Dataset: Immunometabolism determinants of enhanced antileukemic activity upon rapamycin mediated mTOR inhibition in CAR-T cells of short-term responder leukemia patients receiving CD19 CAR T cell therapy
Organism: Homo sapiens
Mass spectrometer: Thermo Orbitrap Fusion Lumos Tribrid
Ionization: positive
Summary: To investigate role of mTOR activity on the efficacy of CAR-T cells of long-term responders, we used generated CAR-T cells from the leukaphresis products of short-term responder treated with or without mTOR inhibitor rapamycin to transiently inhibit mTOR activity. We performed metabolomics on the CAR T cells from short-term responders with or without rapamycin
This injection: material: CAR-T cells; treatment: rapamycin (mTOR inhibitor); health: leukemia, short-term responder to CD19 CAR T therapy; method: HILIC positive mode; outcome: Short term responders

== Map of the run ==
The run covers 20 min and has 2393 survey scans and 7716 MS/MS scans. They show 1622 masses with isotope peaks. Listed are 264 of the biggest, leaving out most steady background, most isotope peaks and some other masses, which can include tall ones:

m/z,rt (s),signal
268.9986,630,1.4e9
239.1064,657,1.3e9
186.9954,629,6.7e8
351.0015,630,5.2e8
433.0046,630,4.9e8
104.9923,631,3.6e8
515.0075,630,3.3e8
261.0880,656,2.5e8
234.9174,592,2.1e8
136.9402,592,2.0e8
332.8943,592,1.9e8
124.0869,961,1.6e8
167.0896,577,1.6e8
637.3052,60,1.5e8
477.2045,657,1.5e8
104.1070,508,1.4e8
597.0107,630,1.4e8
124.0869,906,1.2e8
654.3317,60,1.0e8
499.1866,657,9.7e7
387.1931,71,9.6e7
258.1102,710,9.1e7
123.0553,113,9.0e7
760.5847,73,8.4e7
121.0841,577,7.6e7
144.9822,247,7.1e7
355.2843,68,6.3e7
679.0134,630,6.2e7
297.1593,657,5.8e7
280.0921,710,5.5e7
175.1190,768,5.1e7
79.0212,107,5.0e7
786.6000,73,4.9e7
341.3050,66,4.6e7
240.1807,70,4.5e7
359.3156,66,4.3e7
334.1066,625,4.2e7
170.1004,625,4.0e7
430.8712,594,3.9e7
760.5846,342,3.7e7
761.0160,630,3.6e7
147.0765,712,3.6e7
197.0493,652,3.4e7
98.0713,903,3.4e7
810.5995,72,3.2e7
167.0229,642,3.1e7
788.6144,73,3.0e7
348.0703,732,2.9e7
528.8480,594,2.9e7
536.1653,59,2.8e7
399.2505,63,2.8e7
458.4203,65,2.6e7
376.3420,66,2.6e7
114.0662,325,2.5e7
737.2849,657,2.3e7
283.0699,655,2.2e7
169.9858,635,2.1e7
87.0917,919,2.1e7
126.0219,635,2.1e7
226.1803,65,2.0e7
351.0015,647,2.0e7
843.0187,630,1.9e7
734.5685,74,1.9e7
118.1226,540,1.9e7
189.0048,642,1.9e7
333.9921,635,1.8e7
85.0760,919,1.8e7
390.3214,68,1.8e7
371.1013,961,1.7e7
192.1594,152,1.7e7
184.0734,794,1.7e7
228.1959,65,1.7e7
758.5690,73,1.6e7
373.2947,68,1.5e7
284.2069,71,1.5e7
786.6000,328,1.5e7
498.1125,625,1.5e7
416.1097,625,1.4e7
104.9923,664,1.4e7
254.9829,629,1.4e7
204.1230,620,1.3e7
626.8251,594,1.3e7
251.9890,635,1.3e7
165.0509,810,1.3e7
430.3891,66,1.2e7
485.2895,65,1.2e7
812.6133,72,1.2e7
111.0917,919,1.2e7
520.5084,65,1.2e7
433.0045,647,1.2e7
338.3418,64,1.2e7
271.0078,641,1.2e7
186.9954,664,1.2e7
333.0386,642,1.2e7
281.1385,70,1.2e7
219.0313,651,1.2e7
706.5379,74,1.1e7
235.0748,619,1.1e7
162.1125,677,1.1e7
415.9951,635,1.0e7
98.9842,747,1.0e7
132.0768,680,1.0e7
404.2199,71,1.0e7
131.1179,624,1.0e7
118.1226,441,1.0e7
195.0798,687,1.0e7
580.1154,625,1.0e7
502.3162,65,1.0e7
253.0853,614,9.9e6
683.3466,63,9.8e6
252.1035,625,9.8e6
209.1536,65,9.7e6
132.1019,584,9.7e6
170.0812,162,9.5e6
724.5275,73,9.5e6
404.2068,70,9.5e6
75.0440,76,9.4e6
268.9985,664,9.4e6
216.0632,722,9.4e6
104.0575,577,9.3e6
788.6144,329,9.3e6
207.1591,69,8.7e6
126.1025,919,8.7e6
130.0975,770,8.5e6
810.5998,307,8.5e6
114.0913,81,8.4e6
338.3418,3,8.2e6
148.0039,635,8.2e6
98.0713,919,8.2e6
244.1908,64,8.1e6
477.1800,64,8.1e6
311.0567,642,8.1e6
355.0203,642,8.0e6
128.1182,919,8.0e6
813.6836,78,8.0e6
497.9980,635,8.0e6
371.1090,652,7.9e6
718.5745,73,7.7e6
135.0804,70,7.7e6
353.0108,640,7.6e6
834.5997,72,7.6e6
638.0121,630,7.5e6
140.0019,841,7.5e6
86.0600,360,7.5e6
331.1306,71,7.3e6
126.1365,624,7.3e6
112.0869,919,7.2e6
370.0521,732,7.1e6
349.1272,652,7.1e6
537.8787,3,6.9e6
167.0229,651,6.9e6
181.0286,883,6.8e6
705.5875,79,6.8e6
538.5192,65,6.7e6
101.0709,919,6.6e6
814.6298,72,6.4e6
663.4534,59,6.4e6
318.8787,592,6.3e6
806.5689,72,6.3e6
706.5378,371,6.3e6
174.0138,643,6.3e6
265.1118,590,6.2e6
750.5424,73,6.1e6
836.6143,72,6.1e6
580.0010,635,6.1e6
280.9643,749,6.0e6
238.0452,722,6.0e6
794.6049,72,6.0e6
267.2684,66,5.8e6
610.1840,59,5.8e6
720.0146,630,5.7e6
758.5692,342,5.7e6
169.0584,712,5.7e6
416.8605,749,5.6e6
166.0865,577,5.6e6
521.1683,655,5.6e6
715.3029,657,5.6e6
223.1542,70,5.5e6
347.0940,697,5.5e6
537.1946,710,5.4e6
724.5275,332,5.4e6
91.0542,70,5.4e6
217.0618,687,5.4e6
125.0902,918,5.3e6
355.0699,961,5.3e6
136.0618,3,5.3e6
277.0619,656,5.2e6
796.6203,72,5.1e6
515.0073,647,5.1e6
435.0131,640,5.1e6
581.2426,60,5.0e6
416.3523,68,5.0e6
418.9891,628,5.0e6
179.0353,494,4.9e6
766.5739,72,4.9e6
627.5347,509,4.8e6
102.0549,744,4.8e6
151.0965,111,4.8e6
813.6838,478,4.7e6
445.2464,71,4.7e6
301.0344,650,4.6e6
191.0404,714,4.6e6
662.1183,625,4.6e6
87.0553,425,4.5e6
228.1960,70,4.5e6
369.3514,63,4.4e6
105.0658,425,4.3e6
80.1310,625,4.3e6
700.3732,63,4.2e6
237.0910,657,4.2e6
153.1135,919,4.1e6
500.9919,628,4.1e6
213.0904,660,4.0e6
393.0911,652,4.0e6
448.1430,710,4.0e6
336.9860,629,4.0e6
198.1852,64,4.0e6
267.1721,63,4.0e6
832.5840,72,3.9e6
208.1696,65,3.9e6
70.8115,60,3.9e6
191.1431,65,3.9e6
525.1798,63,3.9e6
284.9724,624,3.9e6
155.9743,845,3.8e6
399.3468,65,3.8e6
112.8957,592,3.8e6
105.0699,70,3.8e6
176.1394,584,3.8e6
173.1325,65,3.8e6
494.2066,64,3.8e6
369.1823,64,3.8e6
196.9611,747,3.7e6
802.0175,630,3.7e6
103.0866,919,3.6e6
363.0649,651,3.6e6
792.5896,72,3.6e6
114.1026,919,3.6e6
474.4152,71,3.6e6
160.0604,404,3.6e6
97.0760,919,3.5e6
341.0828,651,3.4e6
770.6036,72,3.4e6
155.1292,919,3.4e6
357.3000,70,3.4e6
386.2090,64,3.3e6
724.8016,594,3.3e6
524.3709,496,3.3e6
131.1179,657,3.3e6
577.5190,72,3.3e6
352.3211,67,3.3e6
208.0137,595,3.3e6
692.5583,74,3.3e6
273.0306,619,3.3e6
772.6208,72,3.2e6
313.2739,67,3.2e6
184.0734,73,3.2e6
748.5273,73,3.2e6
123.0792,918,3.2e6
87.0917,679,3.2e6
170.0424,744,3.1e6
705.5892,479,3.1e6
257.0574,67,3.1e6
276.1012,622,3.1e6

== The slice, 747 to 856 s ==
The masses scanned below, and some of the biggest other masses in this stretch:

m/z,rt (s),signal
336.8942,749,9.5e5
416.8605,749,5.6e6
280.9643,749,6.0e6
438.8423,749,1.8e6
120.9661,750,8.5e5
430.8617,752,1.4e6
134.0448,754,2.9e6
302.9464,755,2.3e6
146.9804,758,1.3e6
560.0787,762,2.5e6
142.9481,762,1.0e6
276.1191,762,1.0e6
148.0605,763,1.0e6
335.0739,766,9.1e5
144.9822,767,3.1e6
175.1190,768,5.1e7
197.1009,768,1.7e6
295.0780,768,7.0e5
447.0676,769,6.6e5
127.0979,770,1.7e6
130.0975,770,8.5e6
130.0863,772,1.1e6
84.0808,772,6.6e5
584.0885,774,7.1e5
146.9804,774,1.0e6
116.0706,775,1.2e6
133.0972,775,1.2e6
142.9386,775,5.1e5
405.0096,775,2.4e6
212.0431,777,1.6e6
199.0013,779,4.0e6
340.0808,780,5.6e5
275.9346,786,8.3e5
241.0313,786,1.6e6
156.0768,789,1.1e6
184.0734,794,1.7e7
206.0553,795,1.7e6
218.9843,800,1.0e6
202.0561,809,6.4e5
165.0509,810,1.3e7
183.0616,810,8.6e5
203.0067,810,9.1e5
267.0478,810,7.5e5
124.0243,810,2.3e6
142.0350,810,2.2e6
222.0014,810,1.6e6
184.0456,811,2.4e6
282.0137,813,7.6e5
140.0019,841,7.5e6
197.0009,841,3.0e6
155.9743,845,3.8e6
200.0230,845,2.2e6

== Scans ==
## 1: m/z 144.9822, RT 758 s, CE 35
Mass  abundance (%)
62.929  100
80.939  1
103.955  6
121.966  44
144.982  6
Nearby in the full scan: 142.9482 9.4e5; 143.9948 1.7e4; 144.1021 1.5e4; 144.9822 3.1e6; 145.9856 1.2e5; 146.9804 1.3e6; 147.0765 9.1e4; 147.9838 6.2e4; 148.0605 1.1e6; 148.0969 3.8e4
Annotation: Likely inorganic or metal-containing ion. (p = 0.80)

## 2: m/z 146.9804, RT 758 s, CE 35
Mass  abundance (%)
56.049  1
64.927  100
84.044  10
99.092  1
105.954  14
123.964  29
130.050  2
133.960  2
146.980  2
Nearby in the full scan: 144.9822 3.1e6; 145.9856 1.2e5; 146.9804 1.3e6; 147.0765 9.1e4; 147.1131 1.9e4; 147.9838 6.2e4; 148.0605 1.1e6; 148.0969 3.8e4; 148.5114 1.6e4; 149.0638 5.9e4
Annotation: Likely inorganic or metal-containing ion. (p = 0.80)

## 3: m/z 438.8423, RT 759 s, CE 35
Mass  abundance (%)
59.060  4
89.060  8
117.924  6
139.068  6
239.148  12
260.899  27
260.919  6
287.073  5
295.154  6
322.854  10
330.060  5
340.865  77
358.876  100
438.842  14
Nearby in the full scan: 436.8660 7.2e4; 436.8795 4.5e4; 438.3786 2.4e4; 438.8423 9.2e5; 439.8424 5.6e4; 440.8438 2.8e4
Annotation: Likely inorganic or metal-containing ion. (p = 0.80)

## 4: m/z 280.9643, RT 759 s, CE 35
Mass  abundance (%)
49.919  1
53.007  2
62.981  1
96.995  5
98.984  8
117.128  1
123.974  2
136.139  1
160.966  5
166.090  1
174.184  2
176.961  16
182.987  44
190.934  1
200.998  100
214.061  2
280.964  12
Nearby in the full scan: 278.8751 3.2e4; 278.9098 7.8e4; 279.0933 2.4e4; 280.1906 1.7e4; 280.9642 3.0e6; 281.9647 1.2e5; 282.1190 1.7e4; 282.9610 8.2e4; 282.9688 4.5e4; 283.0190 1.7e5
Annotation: Best ion formula, uncertain: C4H11O8P2S+. This ion alone may not settle the call. (p = 0.74).
Peaks: 96.995 CH5O3S+ | 98.984 H4O4P+ | 160.966 CH6O5PS+ | 182.987 C4H8O4PS+ (loss of H3PO4) | 200.998 C4H10O5PS+ (loss of HPO3) | 280.964 C4H11O8P2S+ precursor

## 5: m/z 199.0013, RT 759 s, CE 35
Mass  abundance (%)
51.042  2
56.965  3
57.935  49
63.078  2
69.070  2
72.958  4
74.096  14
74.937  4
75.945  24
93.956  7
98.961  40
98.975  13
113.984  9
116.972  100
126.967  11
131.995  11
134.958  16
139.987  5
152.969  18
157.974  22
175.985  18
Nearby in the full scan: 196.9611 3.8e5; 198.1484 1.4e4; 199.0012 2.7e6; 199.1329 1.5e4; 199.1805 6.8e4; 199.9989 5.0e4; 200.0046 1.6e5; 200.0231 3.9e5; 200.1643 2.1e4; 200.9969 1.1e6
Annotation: Likely inorganic or metal-containing ion. (p = 0.80)

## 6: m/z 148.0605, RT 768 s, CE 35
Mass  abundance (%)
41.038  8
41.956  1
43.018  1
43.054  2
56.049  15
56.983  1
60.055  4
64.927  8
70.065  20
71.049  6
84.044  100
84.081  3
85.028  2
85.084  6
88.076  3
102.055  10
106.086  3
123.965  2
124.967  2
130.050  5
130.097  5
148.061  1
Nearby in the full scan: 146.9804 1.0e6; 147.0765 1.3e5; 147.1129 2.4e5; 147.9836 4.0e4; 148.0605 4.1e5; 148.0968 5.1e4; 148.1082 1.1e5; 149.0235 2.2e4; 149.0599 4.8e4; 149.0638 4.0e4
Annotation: [M+H]+ of C5H9NO4, probably glutamic acid, NC(CCC(=O)O)C(=O)O. (p = 0.89).
Chance of each structure for C5H9NO4 [M+H]+: glutamic acid, NC(CCC(=O)O)C(=O)O: 0.89 | other: 0.11
Peaks: 41.038 C3H5+ | 56.049 C3H6N+ (loss of C2H4O4) | 70.065 C4H8N+ (loss of CH2O4) | 71.049 C4H7O+ (loss of CH3NO3) | 84.044 C4H6NO+ (loss of CH2O2 + H2O) | 102.055 C4H8NO2+ (loss of CH2O2) | 130.050 C5H8NO3+ (loss of H2O) | 148.061 C5H10NO4+ precursor

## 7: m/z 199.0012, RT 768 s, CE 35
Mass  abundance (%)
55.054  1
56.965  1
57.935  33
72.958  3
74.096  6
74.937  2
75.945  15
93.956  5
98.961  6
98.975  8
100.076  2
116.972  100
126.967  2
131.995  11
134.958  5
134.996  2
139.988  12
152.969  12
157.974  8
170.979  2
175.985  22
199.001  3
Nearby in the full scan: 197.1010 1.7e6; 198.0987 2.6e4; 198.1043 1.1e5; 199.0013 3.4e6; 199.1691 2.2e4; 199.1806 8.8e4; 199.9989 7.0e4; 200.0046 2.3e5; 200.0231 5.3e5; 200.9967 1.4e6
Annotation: Likely inorganic or metal-containing ion. (p = 0.80)

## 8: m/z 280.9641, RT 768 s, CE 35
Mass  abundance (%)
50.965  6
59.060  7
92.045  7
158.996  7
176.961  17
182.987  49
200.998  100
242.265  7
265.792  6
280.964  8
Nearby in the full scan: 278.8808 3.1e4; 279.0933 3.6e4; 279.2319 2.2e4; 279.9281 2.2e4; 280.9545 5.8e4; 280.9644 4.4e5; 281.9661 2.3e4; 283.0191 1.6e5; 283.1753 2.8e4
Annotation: Mass differences fit HPO3 to 200.998, H3PO4 to 182.987. Small ions: 59.060 C2H7N2+. Candidate ion formulas, none certain: C4H11O8P2S+, score 0.09. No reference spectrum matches.

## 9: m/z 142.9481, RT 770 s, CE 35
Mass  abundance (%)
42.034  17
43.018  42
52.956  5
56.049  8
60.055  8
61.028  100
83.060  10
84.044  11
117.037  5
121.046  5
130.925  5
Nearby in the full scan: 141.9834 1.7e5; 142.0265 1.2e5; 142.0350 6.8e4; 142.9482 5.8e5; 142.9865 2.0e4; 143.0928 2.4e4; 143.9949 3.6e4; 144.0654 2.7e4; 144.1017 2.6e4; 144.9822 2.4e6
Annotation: No confident formula. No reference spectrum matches.

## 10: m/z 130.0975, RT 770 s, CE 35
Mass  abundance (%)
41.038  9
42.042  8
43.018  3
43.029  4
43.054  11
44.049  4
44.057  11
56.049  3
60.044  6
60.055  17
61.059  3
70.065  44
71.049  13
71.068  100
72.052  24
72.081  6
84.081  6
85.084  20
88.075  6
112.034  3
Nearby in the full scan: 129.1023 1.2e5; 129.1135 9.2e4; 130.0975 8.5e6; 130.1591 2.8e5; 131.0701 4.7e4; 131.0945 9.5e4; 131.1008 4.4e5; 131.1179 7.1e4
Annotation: Best ion formula, uncertain: C5H12N3O+. May be an in-source fragment. Some main peaks are unassigned, so the spectrum may be mixed.

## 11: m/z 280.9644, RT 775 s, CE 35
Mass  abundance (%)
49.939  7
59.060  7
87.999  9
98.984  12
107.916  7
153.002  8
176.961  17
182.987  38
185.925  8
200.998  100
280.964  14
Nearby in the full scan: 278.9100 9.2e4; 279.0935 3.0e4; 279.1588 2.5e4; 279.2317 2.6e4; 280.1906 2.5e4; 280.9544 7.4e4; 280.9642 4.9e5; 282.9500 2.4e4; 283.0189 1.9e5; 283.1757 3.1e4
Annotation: Mass differences fit HPO3 to 200.998, H3PO4 to 182.987. Small ions: 59.060 C2H7N2+. Candidate ion formulas, none certain: C6H11KO6PS+, score 0.10. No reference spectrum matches.

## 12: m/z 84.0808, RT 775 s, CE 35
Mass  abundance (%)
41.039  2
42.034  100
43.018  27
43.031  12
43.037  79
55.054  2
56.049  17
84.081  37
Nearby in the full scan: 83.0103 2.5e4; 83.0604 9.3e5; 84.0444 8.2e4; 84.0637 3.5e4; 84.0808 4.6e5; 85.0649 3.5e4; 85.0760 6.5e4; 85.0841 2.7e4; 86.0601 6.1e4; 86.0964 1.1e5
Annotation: Best ion formula, uncertain: C5H10N+.

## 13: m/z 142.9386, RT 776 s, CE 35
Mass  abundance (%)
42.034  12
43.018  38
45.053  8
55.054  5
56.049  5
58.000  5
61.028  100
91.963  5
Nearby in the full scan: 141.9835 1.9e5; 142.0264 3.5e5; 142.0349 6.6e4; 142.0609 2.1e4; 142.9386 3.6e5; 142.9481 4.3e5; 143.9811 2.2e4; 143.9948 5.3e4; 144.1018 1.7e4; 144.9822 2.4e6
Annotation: No confident formula. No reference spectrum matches. The spectrum may be mixed.

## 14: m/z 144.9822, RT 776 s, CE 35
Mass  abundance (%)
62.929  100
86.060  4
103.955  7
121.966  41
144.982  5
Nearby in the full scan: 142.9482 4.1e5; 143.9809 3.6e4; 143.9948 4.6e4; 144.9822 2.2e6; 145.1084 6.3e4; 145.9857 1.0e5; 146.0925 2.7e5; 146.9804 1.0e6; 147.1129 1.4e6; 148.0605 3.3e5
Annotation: Likely inorganic or metal-containing ion. (p = 0.80)

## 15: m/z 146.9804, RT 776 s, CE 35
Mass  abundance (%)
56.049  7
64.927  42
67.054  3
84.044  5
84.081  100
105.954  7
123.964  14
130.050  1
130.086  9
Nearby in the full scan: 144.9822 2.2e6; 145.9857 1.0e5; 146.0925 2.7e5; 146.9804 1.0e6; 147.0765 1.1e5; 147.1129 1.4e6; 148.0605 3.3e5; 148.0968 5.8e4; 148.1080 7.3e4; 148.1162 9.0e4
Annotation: Likely inorganic or metal-containing ion. This scan alone may not settle the call. (p = 0.78) The spectrum may be mixed.

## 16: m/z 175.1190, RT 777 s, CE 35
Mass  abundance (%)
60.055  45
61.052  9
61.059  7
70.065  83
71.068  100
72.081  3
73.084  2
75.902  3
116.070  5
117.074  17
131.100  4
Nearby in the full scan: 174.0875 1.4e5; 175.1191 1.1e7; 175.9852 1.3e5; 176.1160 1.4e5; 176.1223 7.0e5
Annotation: Ion formula C6H15N4O2+; adduct and structure open. (p = 1.00). Likely class: Carboxylic acids and derivatives.
Peaks: 70.065 C4H8N+ | 116.070 C5H10NO2+ (loss of CH5N3)

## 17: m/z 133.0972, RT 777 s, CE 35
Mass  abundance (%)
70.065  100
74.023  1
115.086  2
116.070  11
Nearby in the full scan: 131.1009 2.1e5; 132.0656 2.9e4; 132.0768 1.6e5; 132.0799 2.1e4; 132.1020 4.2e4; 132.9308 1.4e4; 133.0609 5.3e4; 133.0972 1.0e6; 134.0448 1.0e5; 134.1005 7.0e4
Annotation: [M+H]+ of C5H12N2O2, probably Ornithine, NCCCC(N)C(=O)O. (p = 0.83).
Chance of each structure for C5H12N2O2 [M+H]+: Ornithine, NCCCC(N)C(=O)O: 0.83 | other: 0.17
Peaks: 70.065 C4H8N+ (loss of CH5NO2) | 116.070 C5H10NO2+ (loss of NH3)

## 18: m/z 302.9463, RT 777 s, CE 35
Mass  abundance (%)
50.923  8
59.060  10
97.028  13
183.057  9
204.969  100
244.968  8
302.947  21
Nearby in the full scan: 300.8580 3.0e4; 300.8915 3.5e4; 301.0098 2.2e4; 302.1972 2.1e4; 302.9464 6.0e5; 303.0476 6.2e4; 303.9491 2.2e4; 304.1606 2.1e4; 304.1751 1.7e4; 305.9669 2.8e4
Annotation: Likely salt cluster ion: C3H7O10PNa3+. This scan alone may not settle the call. (p = 0.92)

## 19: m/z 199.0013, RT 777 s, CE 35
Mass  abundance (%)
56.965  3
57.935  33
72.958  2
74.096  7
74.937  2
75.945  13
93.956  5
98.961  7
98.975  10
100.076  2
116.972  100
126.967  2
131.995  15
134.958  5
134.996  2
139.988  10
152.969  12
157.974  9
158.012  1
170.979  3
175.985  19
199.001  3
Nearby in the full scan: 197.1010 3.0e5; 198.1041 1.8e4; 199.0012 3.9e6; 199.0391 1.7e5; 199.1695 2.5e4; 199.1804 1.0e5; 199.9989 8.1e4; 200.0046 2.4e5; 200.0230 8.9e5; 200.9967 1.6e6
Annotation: Likely inorganic or metal-containing ion. (p = 0.80)

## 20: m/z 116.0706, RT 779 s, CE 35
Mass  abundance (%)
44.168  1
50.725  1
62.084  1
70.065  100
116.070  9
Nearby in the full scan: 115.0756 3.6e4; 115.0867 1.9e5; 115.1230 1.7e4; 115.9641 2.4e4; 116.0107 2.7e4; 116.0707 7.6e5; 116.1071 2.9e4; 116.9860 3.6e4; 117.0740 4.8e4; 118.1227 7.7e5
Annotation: Ion C5H10NO2+, likely [M+H]+ of C5H9NO2; structure open. This scan alone may not settle the call. (p = 0.72).
Chance of each structure for C5H9NO2 [M+H]+: Proline, O=C(O)C1CCCN1: 0.29 | Allylglycine, C=CCC(N)C(=O)O: 0.03 | other: 0.68
Peaks: 70.065 C4H8N+ (loss of CH2O2) | 116.070 C5H10NO2+ precursor

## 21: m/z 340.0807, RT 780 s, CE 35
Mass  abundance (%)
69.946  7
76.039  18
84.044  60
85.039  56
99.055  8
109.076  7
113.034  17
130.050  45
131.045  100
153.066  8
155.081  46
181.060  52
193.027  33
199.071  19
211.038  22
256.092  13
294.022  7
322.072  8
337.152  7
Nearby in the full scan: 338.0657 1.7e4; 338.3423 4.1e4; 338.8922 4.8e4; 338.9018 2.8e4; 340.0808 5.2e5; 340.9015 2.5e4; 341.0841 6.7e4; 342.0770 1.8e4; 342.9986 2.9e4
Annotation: Likely NC(CCC(=O)NC(CS(=O)O)C(=O)NCC(=O)O)C(=O)O or a close isomer (C10H17N3O8S, [M+H]+). (p = 0.74).
Peaks: 76.039 C2H6NO2+ | 84.044 C4H6NO+ | 85.039 C3H5N2O+ | 99.055 C4H7N2O+ | 109.076 C6H9N2+ | 113.034 C4H5N2O2+ | 130.050 C5H8NO3+ | 131.045 C4H7N2O3+ | 153.066 C7H9N2O2+ | 155.081 C7H11N2O2+ | 181.060 C8H9N2O3+ | 193.027 C5H9N2O4S+ | 199.071 C8H11N2O4+ | 211.038 C5H11N2O5S+ | 256.092 C10H14N3O5+

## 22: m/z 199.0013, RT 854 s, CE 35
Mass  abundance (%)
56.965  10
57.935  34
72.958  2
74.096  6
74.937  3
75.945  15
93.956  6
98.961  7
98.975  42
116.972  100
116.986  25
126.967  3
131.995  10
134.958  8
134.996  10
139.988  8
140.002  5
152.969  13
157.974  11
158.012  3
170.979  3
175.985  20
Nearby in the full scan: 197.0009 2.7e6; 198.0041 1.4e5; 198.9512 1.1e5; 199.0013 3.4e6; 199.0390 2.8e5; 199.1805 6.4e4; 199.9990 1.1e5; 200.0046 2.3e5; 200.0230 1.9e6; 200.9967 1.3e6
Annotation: Likely inorganic or metal-containing ion. (p = 0.80)

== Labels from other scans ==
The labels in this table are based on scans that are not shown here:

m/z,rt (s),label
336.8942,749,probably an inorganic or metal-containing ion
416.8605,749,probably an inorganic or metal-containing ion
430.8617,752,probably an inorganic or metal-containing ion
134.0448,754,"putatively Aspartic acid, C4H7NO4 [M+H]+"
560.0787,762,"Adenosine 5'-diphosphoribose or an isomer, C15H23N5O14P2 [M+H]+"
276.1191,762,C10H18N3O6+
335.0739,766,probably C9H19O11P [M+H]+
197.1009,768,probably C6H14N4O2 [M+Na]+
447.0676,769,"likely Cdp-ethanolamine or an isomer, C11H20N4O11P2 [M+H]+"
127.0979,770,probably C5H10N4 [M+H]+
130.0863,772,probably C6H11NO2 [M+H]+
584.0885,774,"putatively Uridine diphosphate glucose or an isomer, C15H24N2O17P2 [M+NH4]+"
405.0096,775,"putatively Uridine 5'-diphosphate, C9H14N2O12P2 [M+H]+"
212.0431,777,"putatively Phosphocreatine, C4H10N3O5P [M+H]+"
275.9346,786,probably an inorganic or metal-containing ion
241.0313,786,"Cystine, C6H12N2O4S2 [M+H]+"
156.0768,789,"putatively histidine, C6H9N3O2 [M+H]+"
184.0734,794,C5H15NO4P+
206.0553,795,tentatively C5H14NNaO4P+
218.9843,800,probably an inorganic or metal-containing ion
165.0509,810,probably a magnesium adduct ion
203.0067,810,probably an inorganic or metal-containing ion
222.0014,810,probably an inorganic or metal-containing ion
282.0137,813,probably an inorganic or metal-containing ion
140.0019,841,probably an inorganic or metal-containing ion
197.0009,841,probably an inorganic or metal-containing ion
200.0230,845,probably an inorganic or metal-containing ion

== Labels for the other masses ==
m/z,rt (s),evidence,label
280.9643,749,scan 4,tentatively C4H11O8P2S+
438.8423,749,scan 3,probably an inorganic or metal-containing ion
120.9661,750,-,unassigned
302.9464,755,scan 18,probably a salt cluster ion
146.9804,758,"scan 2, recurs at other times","probably an inorganic or metal-containing ion (perhaps background, or a peak's tail)"
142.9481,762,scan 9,unassigned
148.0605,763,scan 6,"likely glutamic acid, C5H9NO4 [M+H]+"
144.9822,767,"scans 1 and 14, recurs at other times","probably an inorganic or metal-containing ion (perhaps background, or a peak's tail)"
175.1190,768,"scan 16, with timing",probably [M+H]+ of the molecule that gives 197.1009 (C6H14N4O2)
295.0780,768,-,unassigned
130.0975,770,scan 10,tentatively C5H12N3O+ (the spectrum may be mixed)
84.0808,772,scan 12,tentatively C5H10N+
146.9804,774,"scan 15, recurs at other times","probably an inorganic or metal-containing ion (perhaps background, or a peak's tail)"
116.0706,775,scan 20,probably C5H9NO2 [M+H]+
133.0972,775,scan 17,"likely Ornithine, C5H12N2O2 [M+H]+"
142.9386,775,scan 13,unassigned
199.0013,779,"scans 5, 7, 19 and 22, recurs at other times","probably an inorganic or metal-containing ion (perhaps background, or a peak's tail)"
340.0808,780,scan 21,"likely NC(CCC(=O)NC(CS(=O)O)C(=O)NCC(=O)O)C(=O)O or an isomer, C10H17N3O8S [M+H]+"
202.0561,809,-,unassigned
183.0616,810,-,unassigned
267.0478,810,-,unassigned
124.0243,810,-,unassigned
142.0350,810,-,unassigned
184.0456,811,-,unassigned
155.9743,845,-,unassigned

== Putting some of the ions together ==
- At 768 s, 2 masses probably come from one molecule, C6H14N4O2: 197.1009 [M+Na]+ and 175.1190 [M+H]+.